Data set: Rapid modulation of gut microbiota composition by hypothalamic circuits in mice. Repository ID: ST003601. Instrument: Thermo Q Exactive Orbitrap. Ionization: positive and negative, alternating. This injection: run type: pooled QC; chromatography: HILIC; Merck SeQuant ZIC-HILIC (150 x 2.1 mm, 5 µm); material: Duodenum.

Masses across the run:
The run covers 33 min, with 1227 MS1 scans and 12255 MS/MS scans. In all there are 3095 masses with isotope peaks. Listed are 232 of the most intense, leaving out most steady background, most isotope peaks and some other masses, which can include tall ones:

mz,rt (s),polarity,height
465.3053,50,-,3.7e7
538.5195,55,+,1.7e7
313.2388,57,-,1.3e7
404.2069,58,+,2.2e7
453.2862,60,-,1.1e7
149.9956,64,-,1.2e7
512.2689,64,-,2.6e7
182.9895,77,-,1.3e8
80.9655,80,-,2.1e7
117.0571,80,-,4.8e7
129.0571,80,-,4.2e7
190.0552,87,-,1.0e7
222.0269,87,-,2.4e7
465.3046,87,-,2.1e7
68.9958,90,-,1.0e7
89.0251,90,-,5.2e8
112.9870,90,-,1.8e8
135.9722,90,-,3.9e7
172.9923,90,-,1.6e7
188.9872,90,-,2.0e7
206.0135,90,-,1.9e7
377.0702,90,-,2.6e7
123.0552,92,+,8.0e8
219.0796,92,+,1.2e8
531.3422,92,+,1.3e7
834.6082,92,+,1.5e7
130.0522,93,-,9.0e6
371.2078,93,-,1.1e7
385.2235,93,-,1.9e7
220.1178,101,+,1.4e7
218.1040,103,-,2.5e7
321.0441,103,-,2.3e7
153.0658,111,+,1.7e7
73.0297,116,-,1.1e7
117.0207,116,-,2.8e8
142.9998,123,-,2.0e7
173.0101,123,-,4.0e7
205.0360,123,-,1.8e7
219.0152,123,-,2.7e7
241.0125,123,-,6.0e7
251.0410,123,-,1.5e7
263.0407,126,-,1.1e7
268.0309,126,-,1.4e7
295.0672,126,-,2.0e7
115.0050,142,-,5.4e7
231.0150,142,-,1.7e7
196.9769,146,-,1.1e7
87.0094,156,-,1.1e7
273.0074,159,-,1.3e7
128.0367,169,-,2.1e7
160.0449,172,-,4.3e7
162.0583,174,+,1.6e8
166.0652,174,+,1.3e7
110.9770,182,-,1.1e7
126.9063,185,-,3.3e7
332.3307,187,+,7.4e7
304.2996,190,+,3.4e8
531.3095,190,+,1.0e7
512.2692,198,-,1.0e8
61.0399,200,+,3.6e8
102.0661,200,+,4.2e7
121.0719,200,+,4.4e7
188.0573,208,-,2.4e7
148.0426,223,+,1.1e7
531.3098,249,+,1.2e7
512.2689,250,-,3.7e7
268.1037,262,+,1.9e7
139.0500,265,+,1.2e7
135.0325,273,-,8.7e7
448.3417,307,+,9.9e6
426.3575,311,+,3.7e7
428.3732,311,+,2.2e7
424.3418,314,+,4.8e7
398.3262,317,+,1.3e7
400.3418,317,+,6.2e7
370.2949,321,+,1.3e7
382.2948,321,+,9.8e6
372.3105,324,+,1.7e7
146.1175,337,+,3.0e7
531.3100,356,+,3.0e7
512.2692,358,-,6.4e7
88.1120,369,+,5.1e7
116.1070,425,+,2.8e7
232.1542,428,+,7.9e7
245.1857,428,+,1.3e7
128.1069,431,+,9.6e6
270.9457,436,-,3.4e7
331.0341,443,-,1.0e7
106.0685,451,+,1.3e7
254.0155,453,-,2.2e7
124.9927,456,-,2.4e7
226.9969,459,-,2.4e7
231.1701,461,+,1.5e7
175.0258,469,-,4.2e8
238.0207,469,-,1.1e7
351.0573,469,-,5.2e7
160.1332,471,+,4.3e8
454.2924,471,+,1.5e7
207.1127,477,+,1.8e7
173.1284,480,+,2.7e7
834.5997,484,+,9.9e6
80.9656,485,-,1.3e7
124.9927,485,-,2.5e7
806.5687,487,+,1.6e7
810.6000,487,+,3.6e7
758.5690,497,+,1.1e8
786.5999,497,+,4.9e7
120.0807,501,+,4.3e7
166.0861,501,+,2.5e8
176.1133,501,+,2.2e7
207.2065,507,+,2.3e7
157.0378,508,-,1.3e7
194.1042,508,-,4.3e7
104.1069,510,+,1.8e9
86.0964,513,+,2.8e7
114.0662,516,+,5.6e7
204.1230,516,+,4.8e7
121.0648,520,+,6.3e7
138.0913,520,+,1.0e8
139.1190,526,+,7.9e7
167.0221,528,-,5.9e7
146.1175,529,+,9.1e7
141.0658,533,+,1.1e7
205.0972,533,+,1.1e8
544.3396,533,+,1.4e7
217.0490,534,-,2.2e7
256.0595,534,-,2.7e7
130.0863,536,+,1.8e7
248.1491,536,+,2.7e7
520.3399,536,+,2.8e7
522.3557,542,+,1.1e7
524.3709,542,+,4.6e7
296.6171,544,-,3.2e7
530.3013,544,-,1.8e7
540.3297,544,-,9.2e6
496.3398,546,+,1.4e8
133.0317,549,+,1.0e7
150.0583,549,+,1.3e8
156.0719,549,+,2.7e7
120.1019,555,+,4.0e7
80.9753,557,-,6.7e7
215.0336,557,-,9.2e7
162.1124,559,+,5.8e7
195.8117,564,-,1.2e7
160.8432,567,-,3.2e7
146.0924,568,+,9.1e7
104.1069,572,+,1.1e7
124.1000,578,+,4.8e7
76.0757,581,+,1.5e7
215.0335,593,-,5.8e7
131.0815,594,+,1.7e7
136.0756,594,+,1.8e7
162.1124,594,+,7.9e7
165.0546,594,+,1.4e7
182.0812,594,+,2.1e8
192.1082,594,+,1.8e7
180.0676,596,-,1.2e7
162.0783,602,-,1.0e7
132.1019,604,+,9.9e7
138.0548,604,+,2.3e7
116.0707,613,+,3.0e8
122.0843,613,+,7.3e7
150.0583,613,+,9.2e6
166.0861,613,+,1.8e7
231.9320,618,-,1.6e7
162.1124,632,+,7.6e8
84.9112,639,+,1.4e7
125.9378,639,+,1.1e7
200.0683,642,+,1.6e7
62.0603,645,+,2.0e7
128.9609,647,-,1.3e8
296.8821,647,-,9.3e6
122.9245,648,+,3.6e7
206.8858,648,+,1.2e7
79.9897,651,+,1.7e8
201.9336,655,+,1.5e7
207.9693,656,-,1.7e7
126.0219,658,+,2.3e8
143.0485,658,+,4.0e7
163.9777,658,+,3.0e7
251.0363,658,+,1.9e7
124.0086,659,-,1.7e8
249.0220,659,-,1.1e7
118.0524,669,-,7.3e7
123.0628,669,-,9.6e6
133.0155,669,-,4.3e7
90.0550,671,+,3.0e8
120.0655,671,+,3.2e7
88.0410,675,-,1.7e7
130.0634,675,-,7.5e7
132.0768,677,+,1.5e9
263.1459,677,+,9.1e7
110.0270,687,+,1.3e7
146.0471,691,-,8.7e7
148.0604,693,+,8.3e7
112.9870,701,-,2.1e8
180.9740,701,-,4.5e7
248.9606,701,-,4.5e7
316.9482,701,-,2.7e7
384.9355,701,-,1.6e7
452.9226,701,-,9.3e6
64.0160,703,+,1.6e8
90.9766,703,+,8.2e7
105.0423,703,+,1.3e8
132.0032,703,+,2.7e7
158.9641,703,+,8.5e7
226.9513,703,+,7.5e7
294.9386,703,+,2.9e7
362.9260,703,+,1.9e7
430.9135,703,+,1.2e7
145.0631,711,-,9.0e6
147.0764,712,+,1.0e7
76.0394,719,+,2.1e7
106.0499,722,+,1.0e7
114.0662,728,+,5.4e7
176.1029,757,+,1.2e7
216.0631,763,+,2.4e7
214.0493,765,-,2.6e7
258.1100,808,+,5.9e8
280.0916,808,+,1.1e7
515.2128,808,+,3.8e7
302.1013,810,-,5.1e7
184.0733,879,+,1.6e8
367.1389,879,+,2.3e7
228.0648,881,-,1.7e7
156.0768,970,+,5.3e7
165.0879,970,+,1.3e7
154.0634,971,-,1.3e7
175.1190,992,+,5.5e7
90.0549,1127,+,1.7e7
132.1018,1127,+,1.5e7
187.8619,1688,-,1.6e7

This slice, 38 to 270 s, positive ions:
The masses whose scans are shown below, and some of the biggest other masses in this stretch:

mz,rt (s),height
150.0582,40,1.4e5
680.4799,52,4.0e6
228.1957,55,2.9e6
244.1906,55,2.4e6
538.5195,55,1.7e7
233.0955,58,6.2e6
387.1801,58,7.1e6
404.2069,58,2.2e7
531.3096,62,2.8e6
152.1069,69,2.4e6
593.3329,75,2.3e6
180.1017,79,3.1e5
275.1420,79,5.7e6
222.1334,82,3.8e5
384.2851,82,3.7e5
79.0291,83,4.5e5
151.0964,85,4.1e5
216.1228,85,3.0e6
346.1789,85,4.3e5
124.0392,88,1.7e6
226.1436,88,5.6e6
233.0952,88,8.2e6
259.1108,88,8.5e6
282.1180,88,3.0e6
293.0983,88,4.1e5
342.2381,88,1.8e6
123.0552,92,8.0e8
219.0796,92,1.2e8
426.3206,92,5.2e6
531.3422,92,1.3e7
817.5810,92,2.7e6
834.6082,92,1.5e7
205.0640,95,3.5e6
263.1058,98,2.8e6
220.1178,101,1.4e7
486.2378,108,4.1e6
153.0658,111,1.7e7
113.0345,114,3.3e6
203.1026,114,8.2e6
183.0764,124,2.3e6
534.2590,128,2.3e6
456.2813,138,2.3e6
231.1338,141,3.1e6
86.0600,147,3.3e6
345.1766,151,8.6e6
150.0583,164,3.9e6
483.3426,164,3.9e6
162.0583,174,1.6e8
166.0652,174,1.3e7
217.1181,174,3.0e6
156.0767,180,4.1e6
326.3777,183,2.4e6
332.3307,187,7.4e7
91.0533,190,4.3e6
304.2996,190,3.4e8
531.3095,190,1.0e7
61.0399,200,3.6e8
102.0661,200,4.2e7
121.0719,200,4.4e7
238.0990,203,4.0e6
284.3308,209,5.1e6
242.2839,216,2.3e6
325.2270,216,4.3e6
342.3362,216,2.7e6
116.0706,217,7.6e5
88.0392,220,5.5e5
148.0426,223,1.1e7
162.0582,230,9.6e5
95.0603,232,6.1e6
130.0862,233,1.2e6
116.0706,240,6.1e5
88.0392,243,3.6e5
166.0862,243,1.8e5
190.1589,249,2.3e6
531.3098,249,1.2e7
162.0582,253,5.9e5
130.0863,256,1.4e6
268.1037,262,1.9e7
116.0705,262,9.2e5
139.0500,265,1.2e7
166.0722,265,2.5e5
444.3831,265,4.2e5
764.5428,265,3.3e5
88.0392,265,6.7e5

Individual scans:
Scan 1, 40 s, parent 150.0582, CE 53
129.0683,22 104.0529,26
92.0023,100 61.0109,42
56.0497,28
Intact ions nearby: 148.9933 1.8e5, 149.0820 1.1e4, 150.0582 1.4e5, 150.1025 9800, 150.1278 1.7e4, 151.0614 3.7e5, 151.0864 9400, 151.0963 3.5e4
Mass differences fit CH2O2 to 104.0529. Low-mass fragments fit 56.0497 C3H6N+.

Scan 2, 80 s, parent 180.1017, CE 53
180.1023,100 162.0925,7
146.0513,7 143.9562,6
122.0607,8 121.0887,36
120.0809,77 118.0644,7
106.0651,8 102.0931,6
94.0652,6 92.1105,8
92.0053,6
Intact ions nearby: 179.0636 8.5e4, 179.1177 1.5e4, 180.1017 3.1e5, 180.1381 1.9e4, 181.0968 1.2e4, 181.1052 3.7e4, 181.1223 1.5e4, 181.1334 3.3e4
Ion C10H14NO2+, likely [M+H]+ of C10H13NO2; structure open. Confidence 0.77.
Annotated peaks:
- 94.0652: C6H8N+ (loss of C4H6O2)
- 106.0651: C7H8N+ (loss of C3H6O2)
- 118.0644: C8H8N+ (loss of C2H6O2)
- 120.0809: C8H10N+ (loss of C2H4O2)
- 121.0887: C8H11N+•
- 122.0607: C7H8NO+ (loss of C3H6O)
- 162.0925: C10H12NO+ (loss of H2O)
- 180.1023: C10H14NO2+ (precursor)

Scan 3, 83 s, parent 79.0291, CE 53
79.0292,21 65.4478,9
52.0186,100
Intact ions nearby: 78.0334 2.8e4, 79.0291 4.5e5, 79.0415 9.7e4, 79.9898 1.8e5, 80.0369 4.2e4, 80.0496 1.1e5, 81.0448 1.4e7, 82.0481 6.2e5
Ion C4H3N2+, likely [M+H]+ of C4H2N2; structure open. A better scan would help confirm this. Confidence 0.78.
Annotated peaks:
- 52.0186: C3H2N+ (loss of HCN)
- 79.0292: C4H3N2+ (precursor)

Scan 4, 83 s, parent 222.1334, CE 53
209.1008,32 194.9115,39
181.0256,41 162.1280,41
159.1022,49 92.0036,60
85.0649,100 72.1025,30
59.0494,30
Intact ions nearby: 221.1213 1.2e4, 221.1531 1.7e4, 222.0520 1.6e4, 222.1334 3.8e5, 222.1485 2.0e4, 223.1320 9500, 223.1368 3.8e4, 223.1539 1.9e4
Ion formula C9H20NO5+; adduct and structure open. A better scan would help confirm this. Some main peaks are unassigned, so the spectrum may be mixed.

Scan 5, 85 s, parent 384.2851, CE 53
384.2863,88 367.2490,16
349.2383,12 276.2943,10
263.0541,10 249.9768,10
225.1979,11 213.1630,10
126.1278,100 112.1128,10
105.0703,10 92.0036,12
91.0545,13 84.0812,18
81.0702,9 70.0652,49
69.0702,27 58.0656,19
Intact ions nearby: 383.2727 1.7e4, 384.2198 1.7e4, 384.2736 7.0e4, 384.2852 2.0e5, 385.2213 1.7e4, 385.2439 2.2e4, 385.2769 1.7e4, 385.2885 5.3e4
Formula candidates: C20H38N3O4+, score 0.62. The first would be C20H37N3O4 as [M+H]+. Under C20H38N3O4+: fragments: 126.1278 C8H16N+, 112.1128 C7H14N+, 105.0703 C8H9+, 91.0545 C7H7+, 84.0812 C5H10N+, 81.0702 C6H9+, 70.0652 C4H8N+, 69.0702 C5H9+, 58.0656 C3H8N+.

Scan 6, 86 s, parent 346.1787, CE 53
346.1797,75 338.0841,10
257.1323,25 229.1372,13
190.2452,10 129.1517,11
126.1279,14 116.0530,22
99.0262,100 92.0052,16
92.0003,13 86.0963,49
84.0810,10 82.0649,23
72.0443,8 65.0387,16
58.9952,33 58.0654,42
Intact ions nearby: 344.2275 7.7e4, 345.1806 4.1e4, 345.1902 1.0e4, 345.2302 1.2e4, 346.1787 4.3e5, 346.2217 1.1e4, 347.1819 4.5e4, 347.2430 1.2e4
Formula candidates: C15H28N3O4S+, score 0.15. Low-mass fragments fit 126.1279 C8H16N+, 86.0963 C5H12N+, 84.0810 C5H10N+, 82.0649 C5H8N+, 72.0443 C3H6NO+, 65.0387 C5H5+, 58.0654 C3H8N+. Possible markers: 86.0963 (leucine or isoleucine immonium).

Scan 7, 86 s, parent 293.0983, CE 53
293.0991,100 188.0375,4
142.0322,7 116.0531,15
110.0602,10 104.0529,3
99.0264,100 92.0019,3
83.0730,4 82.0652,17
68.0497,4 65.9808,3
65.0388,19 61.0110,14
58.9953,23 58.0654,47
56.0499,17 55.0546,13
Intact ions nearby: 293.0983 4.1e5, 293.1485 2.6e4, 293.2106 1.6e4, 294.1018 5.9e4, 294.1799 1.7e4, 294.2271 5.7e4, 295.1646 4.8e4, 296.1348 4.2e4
Best ion formula, uncertain: C11H21N2O3S2+. Confidence 0.56.
Chance of each structure for C11H20N2O3S2 [M+H]+:
- CSCCC(NC(=O)C1CSC(C)(C)N1)C(=O)O (in silico), p=0.16
- other, p=0.84
Annotated peaks:
- 55.0546: C4H7+
- 56.0499: C3H6N+
- 58.0654: C3H8N+
- 58.9953: C2H3S+
- 61.0110: C2H5S+
- 65.0388: C5H5+
- 82.0652: C5H8N+
- 99.0264: C5H7S+
- 110.0602: C6H8NO+
- 116.0531: C5H10NS+
- 142.0322: C6H8NOS+
- 188.0375: C7H10NO3S+
- 293.0991: C11H21N2O3S2+ (precursor)

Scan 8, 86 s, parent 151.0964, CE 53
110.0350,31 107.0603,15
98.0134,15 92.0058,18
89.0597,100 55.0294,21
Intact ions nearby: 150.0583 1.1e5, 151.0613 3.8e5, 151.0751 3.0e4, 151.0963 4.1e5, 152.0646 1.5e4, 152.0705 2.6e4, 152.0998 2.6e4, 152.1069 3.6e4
[M+H]+ of C6H14O4; a weak lead is Triethylene glycol, OCCOCCOCCO or something close to it. Confidence 0.52. Class: Organooxygen compounds.
Chance of each structure for C6H14O4 [M+H]+:
- Triethylene glycol, OCCOCCOCCO, p=0.37
- 1-[1-(1-hydroxyethoxy)ethoxy]ethanol, CC(O)OC(C)OC(C)O, p=0.03
- other, p=0.60
Annotated peaks:
- 89.0597: C4H9O2+ (loss of C2H6O2)

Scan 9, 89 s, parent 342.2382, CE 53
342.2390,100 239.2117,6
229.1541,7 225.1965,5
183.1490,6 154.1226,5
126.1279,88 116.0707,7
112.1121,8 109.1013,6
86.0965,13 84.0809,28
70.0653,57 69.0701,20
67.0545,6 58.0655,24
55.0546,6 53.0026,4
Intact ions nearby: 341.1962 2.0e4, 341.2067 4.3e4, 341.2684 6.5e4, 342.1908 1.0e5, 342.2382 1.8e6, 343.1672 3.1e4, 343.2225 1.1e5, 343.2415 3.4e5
Formula candidates: C17H32N3O4+, score 0.57. The first would be C17H31N3O4 as [M+H]+. Under C17H32N3O4+: fragments: 239.2117 C14H27N2O+, 229.1541 C11H21N2O3+, 225.1965 C13H25N2O+, 183.1490 C10H19N2O+, 154.1226 C9H16NO+, 126.1279 C8H16N+, 116.0707 C5H10NO2+, 112.1121 C7H14N+, 109.1013 C8H13+, 86.0965 C5H12N+, 84.0809 C5H10N+, 70.0653 C4H8N+, 69.0701 C5H9+, 67.0545 C5H7+, 58.0655 C3H8N+, 55.0546 C4H7+, 53.0026 C3HO+.

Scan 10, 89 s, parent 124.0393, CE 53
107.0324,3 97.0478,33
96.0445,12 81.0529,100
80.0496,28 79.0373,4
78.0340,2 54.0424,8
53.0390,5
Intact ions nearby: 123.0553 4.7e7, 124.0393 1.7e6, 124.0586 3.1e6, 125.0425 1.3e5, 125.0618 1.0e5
Ion formula C6H6NO2+; adduct and structure open. The spectrum may be mixed.

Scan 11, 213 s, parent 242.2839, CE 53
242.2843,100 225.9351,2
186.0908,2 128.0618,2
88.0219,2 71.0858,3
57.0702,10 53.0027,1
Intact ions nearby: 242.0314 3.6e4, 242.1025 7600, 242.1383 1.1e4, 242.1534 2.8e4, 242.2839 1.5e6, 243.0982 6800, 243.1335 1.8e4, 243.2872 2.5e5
Ion formula C16H36N+; adduct and structure open. Confidence 1.00. Class: Organonitrogen compounds.
Annotated peaks:
- 57.0702: C4H9+
- 71.0858: C5H11+
- 242.2843: C16H36N+ (precursor)

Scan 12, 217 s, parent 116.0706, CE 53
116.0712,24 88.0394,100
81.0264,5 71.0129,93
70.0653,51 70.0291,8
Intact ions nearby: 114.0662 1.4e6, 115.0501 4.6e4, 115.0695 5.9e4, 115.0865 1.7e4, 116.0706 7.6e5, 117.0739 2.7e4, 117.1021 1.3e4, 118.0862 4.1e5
Ion formula C5H10NO2+; adduct and structure open. Possibly formed in the source. Confidence 1.00.
Annotated peaks:
- 70.0291: C3H4NO+ (loss of C2H6O)
- 70.0653: C4H8N+ (loss of CH2O2)
- 71.0129: C3H3O2+ (loss of C2H7N)
- 88.0394: C3H6NO2+ (loss of C2H4)
- 116.0712: C5H10NO2+ (precursor)

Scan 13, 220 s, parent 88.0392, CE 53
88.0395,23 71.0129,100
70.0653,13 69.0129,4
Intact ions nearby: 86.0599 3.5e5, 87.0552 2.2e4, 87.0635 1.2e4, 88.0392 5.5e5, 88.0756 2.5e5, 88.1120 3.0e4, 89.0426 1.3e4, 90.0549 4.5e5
Ion formula C3H6NO2+; adduct and structure open. Confidence 1.00.
Annotated peaks:
- 71.0129: C3H3O2+ (loss of NH3)
- 88.0395: C3H6NO2+ (precursor)

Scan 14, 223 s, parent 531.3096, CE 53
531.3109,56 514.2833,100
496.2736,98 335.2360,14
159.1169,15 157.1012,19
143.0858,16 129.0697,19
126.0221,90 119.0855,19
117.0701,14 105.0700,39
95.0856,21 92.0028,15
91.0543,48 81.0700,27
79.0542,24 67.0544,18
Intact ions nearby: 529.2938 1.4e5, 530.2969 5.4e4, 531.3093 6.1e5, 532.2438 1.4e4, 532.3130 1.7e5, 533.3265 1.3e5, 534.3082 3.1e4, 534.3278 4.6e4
Formula C26H43NO7S ([M+NH4]+), rings plus double bonds: 6. No structure assigned.
Annotated peaks:
- 67.0544: C5H7+
- 79.0542: C6H7+
- 81.0700: C6H9+
- 91.0543: C7H7+
- 95.0856: C7H11+
- 105.0700: C8H9+
- 117.0701: C9H9+
- 119.0855: C9H11+
- 126.0221: C2H8NO3S+
- 129.0697: C10H9+
- 143.0858: C11H11+
- 157.1012: C12H13+
- 159.1169: C12H15+
- 335.2360: C16H35N2O3S+
- 496.2736: C26H42NO6S+ (loss of H2O + NH3)
- 514.2833: C26H44NO7S+ (loss of NH3)
- 531.3109: C26H47N2O7S+ (precursor)

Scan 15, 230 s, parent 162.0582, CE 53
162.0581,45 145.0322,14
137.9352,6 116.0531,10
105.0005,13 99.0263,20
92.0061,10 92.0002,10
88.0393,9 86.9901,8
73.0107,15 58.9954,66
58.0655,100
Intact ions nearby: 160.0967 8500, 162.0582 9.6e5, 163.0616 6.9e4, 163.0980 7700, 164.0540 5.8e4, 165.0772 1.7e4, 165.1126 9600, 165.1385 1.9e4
Ion C6H12NO2S+, likely [M+H]+ of C6H11NO2S; structure open. Confidence 0.99. Class: Carboxylic acids and derivatives.
Chance of each structure for C6H11NO2S [M+H]+:
- CC1(C)NC(C(=O)O)CS1, p=0.29
- 2-ethyl-1,3-thiazolidine-4-carboxylic acid, CCC1NC(C(=O)O)CS1, p=0.24
- 6-methylthiomorpholine-3-carboxylic acid, CC1CNC(C(=O)O)CS1, p=0.04
- other, p=0.43
Annotated peaks:
- 58.0655: C3H8N+
- 58.9954: C2H3S+
- 73.0107: C3H5S+ (loss of C3H7NO2)
- 86.9901: C3H3OS+ (loss of C3H9NO)
- 88.0393: C3H6NO2+ (loss of C3H6S)
- 99.0263: C5H7S+ (loss of CH5NO2)
- 105.0005: C3H5O2S+ (loss of C3H7N)
- 116.0531: C5H10NS+ (loss of CH2O2)
- 145.0322: C6H9O2S+ (loss of NH3)
- 162.0581: C6H12NO2S+ (precursor)

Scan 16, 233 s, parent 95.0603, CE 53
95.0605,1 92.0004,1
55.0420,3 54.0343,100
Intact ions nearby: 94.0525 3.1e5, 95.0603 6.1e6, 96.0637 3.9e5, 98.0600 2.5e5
Ion formula C5H7N2+; adduct and structure open. Confidence 0.97.
Annotated peaks:
- 54.0343: C3H4N+ (loss of C2H3N)
- 95.0605: C5H7N2+ (precursor)

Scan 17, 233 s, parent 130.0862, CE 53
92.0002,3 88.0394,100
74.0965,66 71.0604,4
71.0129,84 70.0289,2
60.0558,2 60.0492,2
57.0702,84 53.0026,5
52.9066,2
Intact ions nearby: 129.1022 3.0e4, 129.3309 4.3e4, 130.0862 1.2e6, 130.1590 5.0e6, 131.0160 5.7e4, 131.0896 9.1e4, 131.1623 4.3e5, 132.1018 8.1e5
Ion C6H12NO2+, likely [M+H]+ of C6H11NO2; structure open. Confidence 0.92.
Chance of each structure for C6H11NO2 [M+H]+:
- CC(C)NC(=O)C=CO (in silico), p=0.09
- 3-propoxyprop-2-enamide, CCCOC=CC(N)=O, p=0.03
- 3-hydroxy-N-propylprop-2-enamide, CCCNC(=O)C=CO, p=0.03
- other, p=0.85
Annotated peaks:
- 53.0026: C3HO+
- 57.0702: C4H9+ (loss of C2H3NO2)
- 71.0129: C3H3O2+ (loss of C3H9N)
- 74.0965: C4H12N+ (loss of C2O2)
- 88.0394: C3H6NO2+ (loss of C3H6)

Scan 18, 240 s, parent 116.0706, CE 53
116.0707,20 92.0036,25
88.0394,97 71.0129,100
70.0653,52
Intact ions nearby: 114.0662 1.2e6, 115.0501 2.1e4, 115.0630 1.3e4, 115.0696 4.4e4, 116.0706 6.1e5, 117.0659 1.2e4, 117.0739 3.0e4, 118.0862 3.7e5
Ion C5H10NO2+, likely [M+H]+ of C5H9NO2; structure open. Confidence 0.96.
Annotated peaks:
- 70.0653: C4H8N+ (loss of CH2O2)
- 71.0129: C3H3O2+ (loss of C2H7N)
- 88.0394: C3H6NO2+ (loss of C2H4)
- 116.0707: C5H10NO2+ (precursor)

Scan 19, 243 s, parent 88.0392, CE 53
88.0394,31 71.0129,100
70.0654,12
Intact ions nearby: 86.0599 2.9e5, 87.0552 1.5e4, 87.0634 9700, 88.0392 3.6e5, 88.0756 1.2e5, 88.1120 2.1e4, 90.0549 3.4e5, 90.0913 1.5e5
Ion formula C3H6NO2+; adduct and structure open. Confidence 1.00.
Annotated peaks:
- 71.0129: C3H3O2+ (loss of NH3)
- 88.0394: C3H6NO2+ (precursor)

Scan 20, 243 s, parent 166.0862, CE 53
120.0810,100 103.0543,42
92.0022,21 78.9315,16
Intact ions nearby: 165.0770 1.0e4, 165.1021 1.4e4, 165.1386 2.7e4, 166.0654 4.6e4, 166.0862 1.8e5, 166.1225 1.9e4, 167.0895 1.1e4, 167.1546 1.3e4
Ion C9H12NO2+, likely [M+H]+ of C9H11NO2; structure open. Confidence 0.91.
Chance of each structure for C9H11NO2 [M+H]+:
- Phenylalanine, NC(Cc1ccccc1)C(=O)O, p=0.34
- other, p=0.66
Annotated peaks:
- 103.0543: C8H7+ (loss of CH5NO2)
- 120.0810: C8H10N+ (loss of CH2O2)

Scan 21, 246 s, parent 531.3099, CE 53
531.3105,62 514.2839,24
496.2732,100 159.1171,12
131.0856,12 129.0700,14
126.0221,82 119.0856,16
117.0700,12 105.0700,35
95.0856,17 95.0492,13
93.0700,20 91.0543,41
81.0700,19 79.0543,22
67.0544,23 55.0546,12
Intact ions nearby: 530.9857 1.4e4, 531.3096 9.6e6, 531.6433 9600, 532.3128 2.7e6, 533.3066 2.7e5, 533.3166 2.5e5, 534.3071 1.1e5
Best ion formula, uncertain: C26H47N2O7S+. This ion alone may not settle the call. Confidence 0.69.
Annotated peaks:
- 55.0546: C4H7+
- 67.0544: C5H7+
- 79.0543: C6H7+
- 81.0700: C6H9+
- 91.0543: C7H7+
- 93.0700: C7H9+
- 95.0492: C6H7O+
- 95.0856: C7H11+
- 105.0700: C8H9+
- 117.0700: C9H9+
- 119.0856: C9H11+
- 126.0221: C2H8NO3S+
- 129.0700: C10H9+
- 131.0856: C10H11+
- 159.1171: C12H15+
- 496.2732: C26H42NO6S+ (loss of H2O + NH3)
- 514.2839: C26H44NO7S+ (loss of NH3)
- 531.3105: C26H47N2O7S+ (precursor)

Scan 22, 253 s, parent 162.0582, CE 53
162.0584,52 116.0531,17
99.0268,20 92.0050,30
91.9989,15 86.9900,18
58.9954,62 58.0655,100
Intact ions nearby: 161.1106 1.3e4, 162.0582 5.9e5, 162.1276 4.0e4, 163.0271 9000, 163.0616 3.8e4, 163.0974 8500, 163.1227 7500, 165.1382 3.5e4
Ion formula C6H12NO2S+; adduct and structure open. Confidence 1.00. Class: Carboxylic acids and derivatives.
Annotated peaks:
- 58.0655: C3H8N+
- 58.9954: C2H3S+
- 86.9900: C3H3OS+ (loss of C3H9NO)
- 99.0268: C5H7S+ (loss of CH5NO2)
- 116.0531: C5H10NS+ (loss of CH2O2)
- 162.0584: C6H12NO2S+ (precursor)

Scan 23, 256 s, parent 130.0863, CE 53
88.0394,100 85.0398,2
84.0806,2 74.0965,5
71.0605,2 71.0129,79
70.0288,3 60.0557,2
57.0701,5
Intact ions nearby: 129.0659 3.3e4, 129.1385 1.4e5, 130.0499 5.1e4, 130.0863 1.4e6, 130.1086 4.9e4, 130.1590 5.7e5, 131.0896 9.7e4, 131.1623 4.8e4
Ion C6H12NO2+, likely [M+H]+ of C6H11NO2; structure open. Confidence 0.95.
Chance of each structure for C6H11NO2 [M+H]+:
- CC(C)NC(=O)C=CO (in silico), p=0.09
- 3-propoxyprop-2-enamide, CCCOC=CC(N)=O, p=0.03
- 3-hydroxy-N-propylprop-2-enamide, CCCNC(=O)C=CO, p=0.03
- other, p=0.85
Annotated peaks:
- 57.0701: C4H9+ (loss of C2H3NO2)
- 71.0129: C3H3O2+ (loss of C3H9N)
- 74.0965: C4H12N+ (loss of C2O2)
- 88.0394: C3H6NO2+ (loss of C3H6)

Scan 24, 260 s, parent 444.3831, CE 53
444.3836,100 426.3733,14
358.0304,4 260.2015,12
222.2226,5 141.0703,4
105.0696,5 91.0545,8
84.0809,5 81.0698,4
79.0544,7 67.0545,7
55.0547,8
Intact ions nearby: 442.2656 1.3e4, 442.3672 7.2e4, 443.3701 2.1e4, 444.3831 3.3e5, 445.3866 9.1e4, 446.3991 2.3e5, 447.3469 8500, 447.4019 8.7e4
Ion formula C29H50NO2+; adduct and structure open. Confidence 0.94.
Annotated peaks:
- 55.0547: C4H7+
- 67.0545: C5H7+
- 79.0544: C6H7+
- 81.0698: C6H9+
- 84.0809: C5H10N+
- 91.0545: C7H7+
- 105.0696: C8H9+
- 141.0703: C11H9+
- 222.2226: C15H28N+
- 260.2015: C17H26NO+
- 426.3733: C29H48NO+ (loss of H2O)
- 444.3836: C29H50NO2+ (precursor)

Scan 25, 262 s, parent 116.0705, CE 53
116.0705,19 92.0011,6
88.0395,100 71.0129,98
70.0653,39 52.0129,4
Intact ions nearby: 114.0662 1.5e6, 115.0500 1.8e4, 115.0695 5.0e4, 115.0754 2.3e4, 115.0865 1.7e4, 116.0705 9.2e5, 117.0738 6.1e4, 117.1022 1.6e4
Ion C5H10NO2+, likely [M+H]+ of C5H9NO2; structure open. Confidence 0.97.
Annotated peaks:
- 70.0653: C4H8N+ (loss of CH2O2)
- 71.0129: C3H3O2+ (loss of C2H7N)
- 88.0395: C3H6NO2+ (loss of C2H4)
- 116.0705: C5H10NO2+ (precursor)

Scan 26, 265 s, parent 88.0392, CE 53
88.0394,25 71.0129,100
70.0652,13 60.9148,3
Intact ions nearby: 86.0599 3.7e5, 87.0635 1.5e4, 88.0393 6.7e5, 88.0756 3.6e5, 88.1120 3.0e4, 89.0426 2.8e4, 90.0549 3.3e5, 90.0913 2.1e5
Ion formula C3H6NO2+; adduct and structure open. Confidence 1.00.
Annotated peaks:
- 71.0129: C3H3O2+ (loss of NH3)
- 88.0394: C3H6NO2+ (precursor)

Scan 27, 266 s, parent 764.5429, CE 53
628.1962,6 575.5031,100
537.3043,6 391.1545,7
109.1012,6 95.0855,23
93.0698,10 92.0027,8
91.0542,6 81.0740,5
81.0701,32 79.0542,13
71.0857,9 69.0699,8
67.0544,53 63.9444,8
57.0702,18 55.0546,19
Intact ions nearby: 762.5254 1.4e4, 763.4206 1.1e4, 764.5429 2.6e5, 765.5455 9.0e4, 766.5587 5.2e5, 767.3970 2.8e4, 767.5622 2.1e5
Level 3: PG 34:2 | C40H75O10P | [M+NH4]+. Only the total of carbons and double bonds is known.
Annotated peaks:
- 55.0546: C4H7+
- 57.0702: C4H9+
- 67.0544: C5H7+
- 69.0699: C5H9+
- 71.0857: C5H11+
- 79.0542: C6H7+
- 81.0701: C6H9+
- 91.0542: C7H7+
- 93.0698: C7H9+
- 95.0855: C7H11+
- 109.1012: C8H13+
- 575.5031: C37H67O4+

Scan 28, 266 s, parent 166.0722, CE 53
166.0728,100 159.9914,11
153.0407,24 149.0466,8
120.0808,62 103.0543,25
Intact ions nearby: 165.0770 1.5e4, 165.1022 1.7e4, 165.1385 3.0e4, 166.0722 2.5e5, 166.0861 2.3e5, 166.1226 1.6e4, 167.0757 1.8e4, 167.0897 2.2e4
Ion formula C6H8N5O+; adduct and structure open. A better scan would help confirm this. Some main peaks are unassigned, so the spectrum may be mixed. The spectrum may be mixed.

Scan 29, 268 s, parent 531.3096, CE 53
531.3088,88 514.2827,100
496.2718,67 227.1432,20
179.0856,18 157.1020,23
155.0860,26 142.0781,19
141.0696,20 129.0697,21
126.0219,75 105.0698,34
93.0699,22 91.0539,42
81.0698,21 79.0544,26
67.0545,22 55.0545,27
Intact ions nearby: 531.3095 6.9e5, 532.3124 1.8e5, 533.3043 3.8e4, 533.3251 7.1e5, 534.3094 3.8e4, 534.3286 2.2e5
Best ion formula, uncertain: C26H47N2O7S+. This ion alone may not settle the call. Confidence 0.67.
Annotated peaks:
- 55.0545: C4H7+
- 67.0545: C5H7+
- 79.0544: C6H7+
- 81.0698: C6H9+
- 91.0539: C7H7+
- 93.0699: C7H9+
- 105.0698: C8H9+
- 126.0219: C2H8NO3S+
- 129.0697: C10H9+
- 141.0696: C11H9+
- 142.0781: C11H10+•
- 155.0860: C12H11+
- 157.1020: C12H13+
- 227.1432: C16H19O+
- 496.2718: C26H42NO6S+ (loss of H2O + NH3)
- 514.2827: C26H44NO7S+ (loss of NH3)
- 531.3088: C26H47N2O7S+ (precursor)

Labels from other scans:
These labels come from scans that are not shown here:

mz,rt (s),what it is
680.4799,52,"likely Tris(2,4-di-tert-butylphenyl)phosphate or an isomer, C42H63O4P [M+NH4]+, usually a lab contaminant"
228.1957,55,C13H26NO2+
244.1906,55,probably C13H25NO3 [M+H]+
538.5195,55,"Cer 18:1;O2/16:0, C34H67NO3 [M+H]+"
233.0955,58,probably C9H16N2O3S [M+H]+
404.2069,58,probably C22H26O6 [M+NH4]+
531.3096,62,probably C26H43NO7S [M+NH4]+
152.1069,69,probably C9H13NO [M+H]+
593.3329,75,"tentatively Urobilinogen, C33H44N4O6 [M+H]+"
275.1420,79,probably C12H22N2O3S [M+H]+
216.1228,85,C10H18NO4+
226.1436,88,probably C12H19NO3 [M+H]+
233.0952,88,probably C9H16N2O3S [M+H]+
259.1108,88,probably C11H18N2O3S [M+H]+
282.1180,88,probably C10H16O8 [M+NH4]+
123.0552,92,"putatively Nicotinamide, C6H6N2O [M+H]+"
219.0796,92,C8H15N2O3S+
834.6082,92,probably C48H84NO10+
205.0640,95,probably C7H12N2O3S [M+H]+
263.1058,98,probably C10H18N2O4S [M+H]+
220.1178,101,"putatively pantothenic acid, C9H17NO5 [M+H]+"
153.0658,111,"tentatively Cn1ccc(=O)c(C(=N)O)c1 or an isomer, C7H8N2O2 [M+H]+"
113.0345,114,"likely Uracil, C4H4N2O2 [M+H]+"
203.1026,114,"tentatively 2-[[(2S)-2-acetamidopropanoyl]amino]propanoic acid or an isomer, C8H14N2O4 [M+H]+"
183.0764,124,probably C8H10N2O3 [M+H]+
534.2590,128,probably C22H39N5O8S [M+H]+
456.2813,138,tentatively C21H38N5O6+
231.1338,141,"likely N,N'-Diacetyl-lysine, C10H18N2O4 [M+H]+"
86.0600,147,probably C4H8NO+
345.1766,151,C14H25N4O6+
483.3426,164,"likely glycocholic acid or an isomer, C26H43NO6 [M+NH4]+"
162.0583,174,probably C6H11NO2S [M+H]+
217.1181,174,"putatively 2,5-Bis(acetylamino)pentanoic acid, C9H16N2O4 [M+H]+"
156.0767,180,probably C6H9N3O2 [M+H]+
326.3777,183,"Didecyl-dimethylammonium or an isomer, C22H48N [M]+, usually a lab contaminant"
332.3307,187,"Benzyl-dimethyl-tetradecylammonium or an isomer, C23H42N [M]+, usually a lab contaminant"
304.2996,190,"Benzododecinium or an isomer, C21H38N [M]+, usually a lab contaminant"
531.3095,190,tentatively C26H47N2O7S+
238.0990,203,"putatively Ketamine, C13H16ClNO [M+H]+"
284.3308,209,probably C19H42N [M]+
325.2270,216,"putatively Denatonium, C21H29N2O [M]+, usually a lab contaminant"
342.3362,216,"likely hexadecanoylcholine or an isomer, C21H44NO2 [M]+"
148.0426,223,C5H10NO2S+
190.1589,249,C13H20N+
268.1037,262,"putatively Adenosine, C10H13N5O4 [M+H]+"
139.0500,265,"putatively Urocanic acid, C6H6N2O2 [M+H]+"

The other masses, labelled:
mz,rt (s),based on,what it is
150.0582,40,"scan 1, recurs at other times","unknown (perhaps background, or a peak's tail)"
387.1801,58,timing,probably [M+H]+ of the molecule that gives 404.2069 (C22H26O6)
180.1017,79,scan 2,probably C10H13NO2 [M+H]+
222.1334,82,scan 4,probably C9H20NO5+ (the spectrum may be mixed)
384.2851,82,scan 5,unknown
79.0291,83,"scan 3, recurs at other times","probably C4H2N2 [M+H]+ (perhaps background, or a peak's tail)"
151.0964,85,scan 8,"tentatively Triethylene glycol or an isomer, C6H14O4 [M+H]+, usually a lab contaminant"
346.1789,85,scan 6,unknown
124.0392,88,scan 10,probably C6H6NO2+ (the spectrum may be mixed)
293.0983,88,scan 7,tentatively C11H21N2O3S2+
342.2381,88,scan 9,unknown
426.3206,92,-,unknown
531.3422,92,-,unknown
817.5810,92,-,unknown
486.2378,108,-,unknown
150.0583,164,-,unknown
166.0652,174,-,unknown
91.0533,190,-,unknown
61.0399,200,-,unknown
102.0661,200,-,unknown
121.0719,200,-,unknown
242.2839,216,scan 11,C16H36N+
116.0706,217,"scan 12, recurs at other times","C5H10NO2+ (perhaps background, or a peak's tail)"
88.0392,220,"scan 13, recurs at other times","C3H6NO2+ (perhaps background, or a peak's tail)"
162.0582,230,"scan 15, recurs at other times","probably C6H11NO2S [M+H]+ (perhaps background, or a peak's tail)"
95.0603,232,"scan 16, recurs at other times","C5H7N2+ (perhaps background, or a peak's tail)"
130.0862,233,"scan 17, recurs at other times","probably C6H11NO2 [M+H]+ (perhaps background, or a peak's tail)"
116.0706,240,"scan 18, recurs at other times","probably C5H9NO2 [M+H]+ (perhaps background, or a peak's tail)"
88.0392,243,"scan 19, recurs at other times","C3H6NO2+ (perhaps background, or a peak's tail)"
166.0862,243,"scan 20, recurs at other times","probably C9H11NO2 [M+H]+ (perhaps background, or a peak's tail)"
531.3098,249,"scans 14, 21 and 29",probably C26H43NO7S [M+NH4]+
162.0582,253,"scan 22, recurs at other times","C6H12NO2S+ (perhaps background, or a peak's tail)"
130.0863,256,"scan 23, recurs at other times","probably C6H11NO2 [M+H]+ (perhaps background, or a peak's tail)"
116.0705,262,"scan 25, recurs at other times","probably C5H9NO2 [M+H]+ (perhaps background, or a peak's tail)"
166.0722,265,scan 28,probably C6H8N5O+ (the spectrum may be mixed)
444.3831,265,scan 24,C29H50NO2+
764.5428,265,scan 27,"PG 34:2 or its isomer BMP, C40H75O10P [M+NH4]+"
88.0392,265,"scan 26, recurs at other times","C3H6NO2+ (perhaps background, or a peak's tail)"

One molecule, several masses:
- At 58 s, 2 masses probably come from one molecule, C22H26O6: 404.2069 [M+NH4]+ and 387.1801 [M+H]+.